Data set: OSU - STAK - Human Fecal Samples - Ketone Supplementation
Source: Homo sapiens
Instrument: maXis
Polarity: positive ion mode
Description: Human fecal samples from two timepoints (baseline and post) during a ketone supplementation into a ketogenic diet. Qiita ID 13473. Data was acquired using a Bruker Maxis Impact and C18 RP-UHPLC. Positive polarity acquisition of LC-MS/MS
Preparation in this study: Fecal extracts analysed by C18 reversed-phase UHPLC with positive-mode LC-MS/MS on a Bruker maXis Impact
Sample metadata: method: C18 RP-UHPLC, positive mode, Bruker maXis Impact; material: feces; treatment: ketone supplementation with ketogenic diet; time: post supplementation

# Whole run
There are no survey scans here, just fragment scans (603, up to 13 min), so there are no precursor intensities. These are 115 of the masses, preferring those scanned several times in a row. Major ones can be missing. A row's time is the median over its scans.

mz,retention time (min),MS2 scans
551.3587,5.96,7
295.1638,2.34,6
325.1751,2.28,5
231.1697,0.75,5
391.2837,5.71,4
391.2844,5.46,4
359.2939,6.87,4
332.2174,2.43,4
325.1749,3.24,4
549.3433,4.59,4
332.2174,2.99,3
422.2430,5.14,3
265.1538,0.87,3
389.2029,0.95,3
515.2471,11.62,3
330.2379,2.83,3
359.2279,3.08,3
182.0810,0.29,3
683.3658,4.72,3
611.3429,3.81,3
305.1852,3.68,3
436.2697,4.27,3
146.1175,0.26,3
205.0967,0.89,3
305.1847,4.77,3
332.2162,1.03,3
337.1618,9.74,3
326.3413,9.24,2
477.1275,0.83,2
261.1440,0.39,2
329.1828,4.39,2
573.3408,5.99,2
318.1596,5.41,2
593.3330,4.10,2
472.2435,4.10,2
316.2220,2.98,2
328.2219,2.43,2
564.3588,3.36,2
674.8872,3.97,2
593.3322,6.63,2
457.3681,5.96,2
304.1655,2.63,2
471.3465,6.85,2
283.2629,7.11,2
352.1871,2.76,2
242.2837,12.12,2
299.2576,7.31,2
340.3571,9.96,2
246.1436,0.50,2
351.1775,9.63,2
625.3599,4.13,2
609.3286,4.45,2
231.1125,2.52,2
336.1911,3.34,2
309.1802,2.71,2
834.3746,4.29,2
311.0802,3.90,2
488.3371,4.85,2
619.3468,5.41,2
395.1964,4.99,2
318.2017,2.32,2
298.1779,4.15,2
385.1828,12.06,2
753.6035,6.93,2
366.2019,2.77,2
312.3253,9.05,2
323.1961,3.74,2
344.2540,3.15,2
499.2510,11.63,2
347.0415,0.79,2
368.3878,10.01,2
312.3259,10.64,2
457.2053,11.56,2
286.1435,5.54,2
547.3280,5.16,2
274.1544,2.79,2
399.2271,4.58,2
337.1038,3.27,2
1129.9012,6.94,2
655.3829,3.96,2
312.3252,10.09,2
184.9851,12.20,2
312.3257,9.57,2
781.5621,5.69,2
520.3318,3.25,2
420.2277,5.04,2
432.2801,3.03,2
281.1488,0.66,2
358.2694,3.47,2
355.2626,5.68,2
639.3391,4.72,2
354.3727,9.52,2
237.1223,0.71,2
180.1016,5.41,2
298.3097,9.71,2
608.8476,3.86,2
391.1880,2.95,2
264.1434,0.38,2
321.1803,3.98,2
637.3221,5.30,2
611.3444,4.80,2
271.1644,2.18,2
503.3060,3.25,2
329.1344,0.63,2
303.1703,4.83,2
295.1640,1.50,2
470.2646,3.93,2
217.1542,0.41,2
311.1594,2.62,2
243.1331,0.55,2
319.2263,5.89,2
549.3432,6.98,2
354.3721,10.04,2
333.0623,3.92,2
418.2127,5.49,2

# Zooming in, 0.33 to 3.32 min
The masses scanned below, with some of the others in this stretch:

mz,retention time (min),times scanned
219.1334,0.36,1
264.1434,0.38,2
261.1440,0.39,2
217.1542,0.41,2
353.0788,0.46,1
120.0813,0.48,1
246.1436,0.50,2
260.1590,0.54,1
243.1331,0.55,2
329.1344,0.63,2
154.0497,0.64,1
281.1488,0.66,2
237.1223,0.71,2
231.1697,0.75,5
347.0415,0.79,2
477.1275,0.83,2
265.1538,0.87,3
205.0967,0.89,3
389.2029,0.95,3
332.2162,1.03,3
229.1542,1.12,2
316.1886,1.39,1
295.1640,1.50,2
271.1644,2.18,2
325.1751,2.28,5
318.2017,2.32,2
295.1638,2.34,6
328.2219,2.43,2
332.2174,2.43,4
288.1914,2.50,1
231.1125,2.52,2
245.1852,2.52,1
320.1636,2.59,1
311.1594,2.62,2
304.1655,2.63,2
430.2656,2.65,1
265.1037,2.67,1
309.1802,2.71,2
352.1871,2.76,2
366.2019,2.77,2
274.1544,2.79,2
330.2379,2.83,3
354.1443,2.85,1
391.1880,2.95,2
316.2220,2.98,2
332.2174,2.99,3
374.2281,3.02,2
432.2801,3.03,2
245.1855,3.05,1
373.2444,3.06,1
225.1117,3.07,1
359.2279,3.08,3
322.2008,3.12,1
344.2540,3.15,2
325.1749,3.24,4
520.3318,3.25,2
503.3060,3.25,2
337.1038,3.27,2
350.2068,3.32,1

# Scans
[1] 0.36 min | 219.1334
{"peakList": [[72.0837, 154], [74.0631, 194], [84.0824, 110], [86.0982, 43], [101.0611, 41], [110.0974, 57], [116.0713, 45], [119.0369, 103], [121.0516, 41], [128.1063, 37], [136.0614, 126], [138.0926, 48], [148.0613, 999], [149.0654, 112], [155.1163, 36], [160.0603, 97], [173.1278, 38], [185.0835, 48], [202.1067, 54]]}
C9H19N2O4+; most likely C9H18N2O4 as [M+H]+. No structure assigned. Estimated probability 0.92. Class: Carboxylic acids and derivatives. This scan alone may not settle the call.
Annotated peaks: 202.1067 C9H16NO4+; 160.0603 C6H10NO4+; 148.0613 C5H10NO4+; 136.0614 C4H10NO4+; 119.0369 C7H5NO+•; 116.0713 C5H10NO2+; 110.0974 C7H12N+
Candidates for C9H18N2O4 [M+H]+, with the chance of each: valylthreonine, CC(C)C(N)C(=O)NC(C(=O)O)C(C)O 0.21; something else 0.79

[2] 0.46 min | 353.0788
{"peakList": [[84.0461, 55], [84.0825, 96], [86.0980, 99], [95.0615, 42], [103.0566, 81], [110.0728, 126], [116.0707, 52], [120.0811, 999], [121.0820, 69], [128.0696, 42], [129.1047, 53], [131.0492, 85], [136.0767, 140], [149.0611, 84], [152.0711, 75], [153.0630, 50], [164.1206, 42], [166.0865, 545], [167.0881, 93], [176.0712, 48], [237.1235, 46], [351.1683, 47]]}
Low-mass fragments fit 152.0711 C8H10NO2+, 120.0811 C8H10N+, 116.0707 C5H10NO2+.

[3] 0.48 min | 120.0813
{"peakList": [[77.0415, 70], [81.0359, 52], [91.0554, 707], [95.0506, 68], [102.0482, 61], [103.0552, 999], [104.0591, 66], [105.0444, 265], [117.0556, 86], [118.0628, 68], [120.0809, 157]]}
Tentative composition C8H10N+. This scan alone may not settle the call. Estimated probability 0.86.
Annotated peaks: 120.0809 precursor; 103.0552 C8H7+

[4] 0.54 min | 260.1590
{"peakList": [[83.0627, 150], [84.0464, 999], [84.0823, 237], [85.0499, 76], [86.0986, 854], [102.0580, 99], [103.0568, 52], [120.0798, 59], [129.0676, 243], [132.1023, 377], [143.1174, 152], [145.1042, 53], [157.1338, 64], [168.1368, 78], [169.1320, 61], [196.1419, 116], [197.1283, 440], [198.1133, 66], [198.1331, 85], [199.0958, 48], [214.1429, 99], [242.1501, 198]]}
The ion is C11H22N3O4+. This scan alone may not settle the call. Much of the strong signal is not assigned to this ion.

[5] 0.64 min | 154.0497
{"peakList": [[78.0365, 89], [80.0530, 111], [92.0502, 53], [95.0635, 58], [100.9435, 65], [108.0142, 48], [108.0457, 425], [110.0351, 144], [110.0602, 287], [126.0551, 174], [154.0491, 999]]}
The ion is C7H8NO3+. This scan alone may not settle the call.

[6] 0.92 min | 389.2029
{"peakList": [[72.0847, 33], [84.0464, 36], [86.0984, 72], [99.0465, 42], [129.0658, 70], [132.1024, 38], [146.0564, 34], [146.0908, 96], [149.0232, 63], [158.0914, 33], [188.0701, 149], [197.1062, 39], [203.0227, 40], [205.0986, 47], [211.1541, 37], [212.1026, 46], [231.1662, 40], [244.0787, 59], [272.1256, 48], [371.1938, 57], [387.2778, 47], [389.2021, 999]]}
Mass differences fit H2O to 371.1938. Low-mass fragments fit 132.1024 C6H14NO2+, 129.0658 C5H9N2O2+.

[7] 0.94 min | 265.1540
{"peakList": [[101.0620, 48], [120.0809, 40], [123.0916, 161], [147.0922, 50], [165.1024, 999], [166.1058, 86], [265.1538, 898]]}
Tentative composition C14H21N2O3+. This scan alone may not settle the call. Estimated probability 0.74.
Annotated peaks: 265.1538 precursor; 165.1024 C9H13N2O+; 147.0922 C9H11N2+; 123.0916 C7H11N2+

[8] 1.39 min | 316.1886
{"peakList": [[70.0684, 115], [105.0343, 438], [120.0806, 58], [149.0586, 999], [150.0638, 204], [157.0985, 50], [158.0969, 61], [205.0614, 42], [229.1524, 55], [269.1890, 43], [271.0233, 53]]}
Low-mass fragments fit 120.0806 C8H10N+.

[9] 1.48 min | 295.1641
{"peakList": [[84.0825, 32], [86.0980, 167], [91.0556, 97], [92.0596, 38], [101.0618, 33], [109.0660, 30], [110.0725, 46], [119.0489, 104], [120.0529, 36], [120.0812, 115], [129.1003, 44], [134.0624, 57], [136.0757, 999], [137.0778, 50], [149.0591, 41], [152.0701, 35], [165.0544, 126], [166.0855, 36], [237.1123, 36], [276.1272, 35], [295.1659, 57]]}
Likely H-Tyr-Ile-OH, CCC(C)C(NC(=O)C(N)Cc1ccc(O)cc1)C(=O)O or a close isomer (C15H22N2O4, [M+H]+). Estimated probability 0.89. Class: Carboxylic acids and derivatives.
Annotated peaks: 295.1659 precursor; 165.0544 C9H9O3+; 149.0591 C9H9O2+; 136.0757 C8H10NO+; 120.0812 C8H10N+; 119.0489 C8H7O+
Candidates for C15H22N2O4 [M+H]+, with the chance of each: H-Tyr-Ile-OH, CCC(C)C(NC(=O)C(N)Cc1ccc(O)cc1)C(=O)O 0.16; H-Tyr-Leu-OH, CC(C)CC(NC(=O)C(N)Cc1ccc(O)cc1)C(=O)O 0.09; something else 0.75

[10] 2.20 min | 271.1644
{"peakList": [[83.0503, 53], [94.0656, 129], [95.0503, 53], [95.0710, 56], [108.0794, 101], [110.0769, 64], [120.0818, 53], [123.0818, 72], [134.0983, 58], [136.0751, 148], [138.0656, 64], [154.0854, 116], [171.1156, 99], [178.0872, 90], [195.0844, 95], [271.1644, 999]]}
Tentative composition C13H23N2O4+. This scan alone may not settle the call.

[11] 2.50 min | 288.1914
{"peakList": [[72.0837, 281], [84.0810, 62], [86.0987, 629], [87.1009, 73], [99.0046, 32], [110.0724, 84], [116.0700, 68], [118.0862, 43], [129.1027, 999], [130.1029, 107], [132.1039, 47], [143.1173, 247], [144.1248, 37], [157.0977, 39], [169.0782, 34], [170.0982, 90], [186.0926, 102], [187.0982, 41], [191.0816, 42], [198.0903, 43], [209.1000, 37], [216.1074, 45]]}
C13H26N3O4+; most likely C13H25N3O4 as [M+H]+. No structure assigned. This scan alone may not settle the call. Estimated probability 0.93.
Annotated peaks: 143.1173 C7H15N2O+; 129.1027 C6H13N2O+; 118.0862 C5H12NO2+; 116.0700 C5H10NO2+; 84.0810 C5H10N+
Candidates for C13H25N3O4 [M+H]+, with the chance of each: Gly-Val-Leu, CC(C)CC(NC(=O)C(NC(=O)CN)C(C)C)C(=O)O 0.28; Gly-Val-Ile, CCC(C)C(NC(=O)C(NC(=O)CN)C(C)C)C(=O)O 0.07; something else 0.65

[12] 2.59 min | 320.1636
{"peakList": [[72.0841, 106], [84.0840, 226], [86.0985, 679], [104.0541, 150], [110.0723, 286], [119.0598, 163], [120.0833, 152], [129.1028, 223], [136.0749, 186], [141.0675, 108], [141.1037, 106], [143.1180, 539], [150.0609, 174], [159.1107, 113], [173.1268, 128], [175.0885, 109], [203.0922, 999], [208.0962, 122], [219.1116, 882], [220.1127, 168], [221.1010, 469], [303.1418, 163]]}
Tentative composition C13H26N3O4S+. This spectrum alone may not be enough to confirm it.

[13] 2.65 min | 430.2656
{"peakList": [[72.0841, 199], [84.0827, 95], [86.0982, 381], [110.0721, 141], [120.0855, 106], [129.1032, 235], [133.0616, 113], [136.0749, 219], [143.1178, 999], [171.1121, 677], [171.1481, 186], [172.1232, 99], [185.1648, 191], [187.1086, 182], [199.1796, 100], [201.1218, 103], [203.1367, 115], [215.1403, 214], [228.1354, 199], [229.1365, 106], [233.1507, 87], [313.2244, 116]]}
C19H36N5O6+; most likely C19H35N5O6 as [M+H]+. No structure assigned. Estimated probability 0.80.
Annotated peaks: 313.2244 C15H29N4O3+; 233.1507 C10H21N2O4+; 187.1086 C8H15N2O3+; 185.1648 C10H21N2O+; 171.1121 C8H15N2O2+; 143.1178 C7H15N2O+; 136.0749 C8H10NO+; 133.0616 C4H9N2O3+; 129.1032 C6H13N2O+; 110.0721 C5H8N3+

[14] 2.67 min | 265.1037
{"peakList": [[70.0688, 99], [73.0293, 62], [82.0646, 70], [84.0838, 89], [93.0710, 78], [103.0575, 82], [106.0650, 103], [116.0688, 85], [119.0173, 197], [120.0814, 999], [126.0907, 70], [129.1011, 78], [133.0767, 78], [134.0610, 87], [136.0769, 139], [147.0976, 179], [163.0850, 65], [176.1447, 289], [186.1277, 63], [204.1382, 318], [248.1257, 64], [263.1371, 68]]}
Low-mass fragments fit 82.0646 C5H8N+.

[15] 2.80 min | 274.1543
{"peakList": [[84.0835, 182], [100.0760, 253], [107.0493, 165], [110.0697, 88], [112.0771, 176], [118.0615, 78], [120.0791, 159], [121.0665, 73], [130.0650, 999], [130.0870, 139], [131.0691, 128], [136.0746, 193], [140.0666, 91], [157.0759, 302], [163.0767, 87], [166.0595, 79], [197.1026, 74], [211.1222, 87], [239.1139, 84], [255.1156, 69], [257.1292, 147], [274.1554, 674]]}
C15H20N3O2+; most likely C15H19N3O2 as [M+H]+. No structure assigned. Estimated probability 0.80.
Annotated peaks: 274.1554 precursor; 257.1292 C15H17N2O2+; 211.1222 C14H15N2+; 157.0759 C10H9N2+; 130.0870 C6H12NO2+; 130.0650 C9H8N+; 118.0615 C3H8N3O2+; 107.0493 C7H7O+; 100.0760 C5H10NO+

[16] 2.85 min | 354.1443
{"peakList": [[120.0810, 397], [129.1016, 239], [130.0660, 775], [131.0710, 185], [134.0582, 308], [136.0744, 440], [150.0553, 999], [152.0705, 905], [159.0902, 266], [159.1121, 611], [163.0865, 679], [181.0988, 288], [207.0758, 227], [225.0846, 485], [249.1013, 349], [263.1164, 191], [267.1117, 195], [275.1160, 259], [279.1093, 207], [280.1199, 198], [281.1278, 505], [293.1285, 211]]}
C19H20N3O4+; most likely C19H19N3O4 as [M+H]+. No structure assigned. Estimated probability 0.85.
Annotated peaks: 293.1285 C18H17N2O2+; 281.1278 C17H17N2O2+; 280.1199 C17H16N2O2+•; 275.1160 C15H17NO4+•; 267.1117 C16H15N2O2+; 263.1164 C14H17NO4+•; 249.1013 C16H13N2O+; 207.0758 C10H11N2O3+; 163.0865 C9H11N2O+; 152.0705 C8H10NO2+; 150.0553 C8H8NO2+; 130.0660 C9H8N+; 129.1016 C6H13N2O+; 120.0810 C8H10N+
Candidates for C19H19N3O4 [M+H]+, with the chance of each: Cc1ncc(CO)c(C2NC(C(=O)O)Cc3c2[nH]c2ccccc32)c1O 0.46; Cc1ncc(CO)c(C=NC(Cc2c[nH]c3ccccc23)C(=O)O)c1O 0.09; O=C(O)C1=CC(=CC=NC(Cc2c[nH]c3ccccc23)C(=O)O)CCN1 0.03; something else 0.42

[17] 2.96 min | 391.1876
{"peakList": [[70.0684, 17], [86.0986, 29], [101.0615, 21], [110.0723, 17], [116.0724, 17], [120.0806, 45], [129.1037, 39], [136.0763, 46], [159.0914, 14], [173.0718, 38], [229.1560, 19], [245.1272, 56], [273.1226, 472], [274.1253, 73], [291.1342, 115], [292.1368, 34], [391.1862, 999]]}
Low-mass fragments fit 136.0763 C8H10NO+, 120.0806 C8H10N+.

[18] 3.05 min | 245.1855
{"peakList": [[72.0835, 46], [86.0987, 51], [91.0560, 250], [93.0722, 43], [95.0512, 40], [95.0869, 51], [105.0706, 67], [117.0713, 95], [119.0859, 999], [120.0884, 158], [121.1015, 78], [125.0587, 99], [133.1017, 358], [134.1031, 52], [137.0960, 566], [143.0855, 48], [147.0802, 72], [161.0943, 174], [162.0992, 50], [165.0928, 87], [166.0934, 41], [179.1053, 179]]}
Candidate ion formulas, none certain: C12H25N2O3+, score 0.30.

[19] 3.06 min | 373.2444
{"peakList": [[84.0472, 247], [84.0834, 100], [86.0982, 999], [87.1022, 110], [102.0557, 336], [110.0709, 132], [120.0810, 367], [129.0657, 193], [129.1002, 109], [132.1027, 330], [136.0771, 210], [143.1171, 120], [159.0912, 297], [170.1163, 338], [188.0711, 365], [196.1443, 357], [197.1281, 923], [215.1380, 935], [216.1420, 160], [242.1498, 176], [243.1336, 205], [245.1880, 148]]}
C17H33N4O5+; most likely C17H32N4O5 as [M+H]+. No structure assigned. Estimated probability 0.85.
Annotated peaks: 245.1880 C15H23N3+•; 243.1336 C11H19N2O4+; 242.1498 C11H20N3O3+; 215.1380 C10H19N2O3+; 197.1281 C10H17N2O2+; 196.1443 C10H18N3O+; 188.0711 C11H10NO2+; 159.0912 C10H11N2+; 143.1171 C7H15N2O+; 132.1027 C6H14NO2+; 129.0657 C5H9N2O2+; 120.0810 C8H10N+; 110.0709 C5H8N3+; 102.0557 C4H8NO2+

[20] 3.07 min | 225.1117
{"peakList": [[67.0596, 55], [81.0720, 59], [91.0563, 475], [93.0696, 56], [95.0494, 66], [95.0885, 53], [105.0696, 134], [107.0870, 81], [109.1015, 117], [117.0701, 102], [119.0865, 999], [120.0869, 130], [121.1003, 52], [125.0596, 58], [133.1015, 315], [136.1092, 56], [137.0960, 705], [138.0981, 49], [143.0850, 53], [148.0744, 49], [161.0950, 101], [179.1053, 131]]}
Tentative composition C12H17O4+. This ion alone may not settle the call. Estimated probability 0.85.
Annotated peaks: 143.0850 C11H11+; 137.0960 C9H13O+; 133.1015 C10H13+; 125.0596 C7H9O2+; 121.1003 C9H13+; 119.0865 C9H11+; 117.0701 C9H9+; 109.1015 C8H13+; 105.0696 C8H9+; 95.0494 C6H7O+; 93.0696 C7H9+

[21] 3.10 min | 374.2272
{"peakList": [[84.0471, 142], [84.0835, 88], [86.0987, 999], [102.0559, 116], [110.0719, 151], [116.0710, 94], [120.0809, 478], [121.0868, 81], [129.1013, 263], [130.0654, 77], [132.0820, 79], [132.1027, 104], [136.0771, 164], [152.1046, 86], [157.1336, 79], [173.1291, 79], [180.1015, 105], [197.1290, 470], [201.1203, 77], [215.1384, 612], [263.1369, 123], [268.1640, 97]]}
Tentative composition C17H32N3O6+. Estimated probability 0.65.
Annotated peaks: 215.1384 C10H19N2O3+; 197.1290 C10H17N2O2+; 180.1015 C10H14NO2+; 173.1291 C8H17N2O2+; 157.1336 C8H17N2O+; 132.1027 C6H14NO2+; 130.0654 C9H8N+; 120.0809 C8H10N+; 116.0710 C5H10NO2+; 110.0719 C5H8N3+; 102.0559 C4H8NO2+

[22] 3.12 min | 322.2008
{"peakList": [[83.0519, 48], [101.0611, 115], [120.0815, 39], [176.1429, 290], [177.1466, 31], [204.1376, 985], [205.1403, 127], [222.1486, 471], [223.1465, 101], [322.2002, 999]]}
Tentative composition C18H28NO4+. Estimated probability 0.66.
Annotated peaks: 322.2002 precursor; 222.1486 C13H20NO2+; 204.1376 C13H18NO+; 176.1429 C12H18N+
Candidates for C18H27NO4 [M+H]+, with the chance of each: CCCCCCC1=CC(=NOC(=O)CCCOC)C(C)=CC1=O 0.12; something else 0.88

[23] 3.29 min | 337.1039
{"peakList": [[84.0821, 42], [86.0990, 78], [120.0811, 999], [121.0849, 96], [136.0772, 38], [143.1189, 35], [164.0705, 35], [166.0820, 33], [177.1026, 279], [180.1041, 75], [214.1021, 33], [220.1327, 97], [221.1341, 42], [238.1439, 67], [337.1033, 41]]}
Low-mass fragments fit 120.0811 C8H10N+. Candidate ion formulas, none certain: C16H21N2O2S2+, score 0.26.

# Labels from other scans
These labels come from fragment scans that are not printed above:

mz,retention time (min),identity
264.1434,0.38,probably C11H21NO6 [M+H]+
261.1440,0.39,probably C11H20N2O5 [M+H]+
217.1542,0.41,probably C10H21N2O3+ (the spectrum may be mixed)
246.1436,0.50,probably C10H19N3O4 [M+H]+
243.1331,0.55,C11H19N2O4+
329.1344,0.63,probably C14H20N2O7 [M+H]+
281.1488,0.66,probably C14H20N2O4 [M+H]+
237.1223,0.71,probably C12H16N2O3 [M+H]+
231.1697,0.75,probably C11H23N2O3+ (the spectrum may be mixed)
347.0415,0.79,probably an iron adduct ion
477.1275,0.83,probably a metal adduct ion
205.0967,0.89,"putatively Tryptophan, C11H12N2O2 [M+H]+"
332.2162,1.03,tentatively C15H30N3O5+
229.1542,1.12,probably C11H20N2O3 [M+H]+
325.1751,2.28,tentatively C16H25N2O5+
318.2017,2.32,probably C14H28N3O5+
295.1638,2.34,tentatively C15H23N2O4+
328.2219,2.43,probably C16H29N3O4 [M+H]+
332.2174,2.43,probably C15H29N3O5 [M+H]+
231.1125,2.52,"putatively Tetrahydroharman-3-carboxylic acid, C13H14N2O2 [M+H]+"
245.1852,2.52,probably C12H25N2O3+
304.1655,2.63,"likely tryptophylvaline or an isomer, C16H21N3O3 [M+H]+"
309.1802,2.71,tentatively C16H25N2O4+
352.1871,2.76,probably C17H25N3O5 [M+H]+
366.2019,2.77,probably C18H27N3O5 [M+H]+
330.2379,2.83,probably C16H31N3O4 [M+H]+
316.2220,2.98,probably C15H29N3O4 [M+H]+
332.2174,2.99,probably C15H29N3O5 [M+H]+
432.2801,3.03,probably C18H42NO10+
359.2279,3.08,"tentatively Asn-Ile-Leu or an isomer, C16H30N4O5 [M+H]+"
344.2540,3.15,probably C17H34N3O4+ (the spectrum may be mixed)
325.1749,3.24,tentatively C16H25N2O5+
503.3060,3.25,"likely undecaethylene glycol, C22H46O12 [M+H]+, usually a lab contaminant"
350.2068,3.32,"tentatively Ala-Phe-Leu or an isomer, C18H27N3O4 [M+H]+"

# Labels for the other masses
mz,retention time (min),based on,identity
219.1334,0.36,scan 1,probably C9H18N2O4 [M+H]+
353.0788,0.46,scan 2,not assigned
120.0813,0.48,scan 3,tentatively C8H10N+
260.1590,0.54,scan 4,probably C11H22N3O4+ (the spectrum may be mixed)
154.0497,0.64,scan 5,probably C7H8NO3+
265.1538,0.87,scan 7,tentatively C14H21N2O3+
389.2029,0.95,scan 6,not assigned
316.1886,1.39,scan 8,not assigned
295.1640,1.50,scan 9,"likely H-Tyr-Ile-OH or an isomer, C15H22N2O4 [M+H]+"
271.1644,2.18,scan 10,tentatively C13H23N2O4+
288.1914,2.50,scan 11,probably C13H25N3O4 [M+H]+
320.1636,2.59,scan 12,tentatively C13H26N3O4S+
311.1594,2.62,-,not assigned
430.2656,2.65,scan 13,probably C19H35N5O6 [M+H]+
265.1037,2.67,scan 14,not assigned
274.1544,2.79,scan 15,probably C15H19N3O2 [M+H]+
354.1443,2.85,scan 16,probably C19H19N3O4 [M+H]+
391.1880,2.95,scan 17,not assigned
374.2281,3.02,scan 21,tentatively C17H32N3O6+
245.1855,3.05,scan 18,not assigned
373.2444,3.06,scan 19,probably C17H32N4O5 [M+H]+
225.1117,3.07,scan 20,tentatively C12H17O4+
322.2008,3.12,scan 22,tentatively C18H28NO4+
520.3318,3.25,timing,"probably [M+NH4]+ of the molecule that gives 503.3060 (likely undecaethylene glycol), usually a lab contaminant"
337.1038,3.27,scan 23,not assigned

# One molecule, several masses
- At 3.25 min, 2 masses probably come from one molecule, likely undecaethylene glycol (C22H46O12), usually a lab contaminant: 503.3060 [M+H]+ and 520.3318 [M+NH4]+.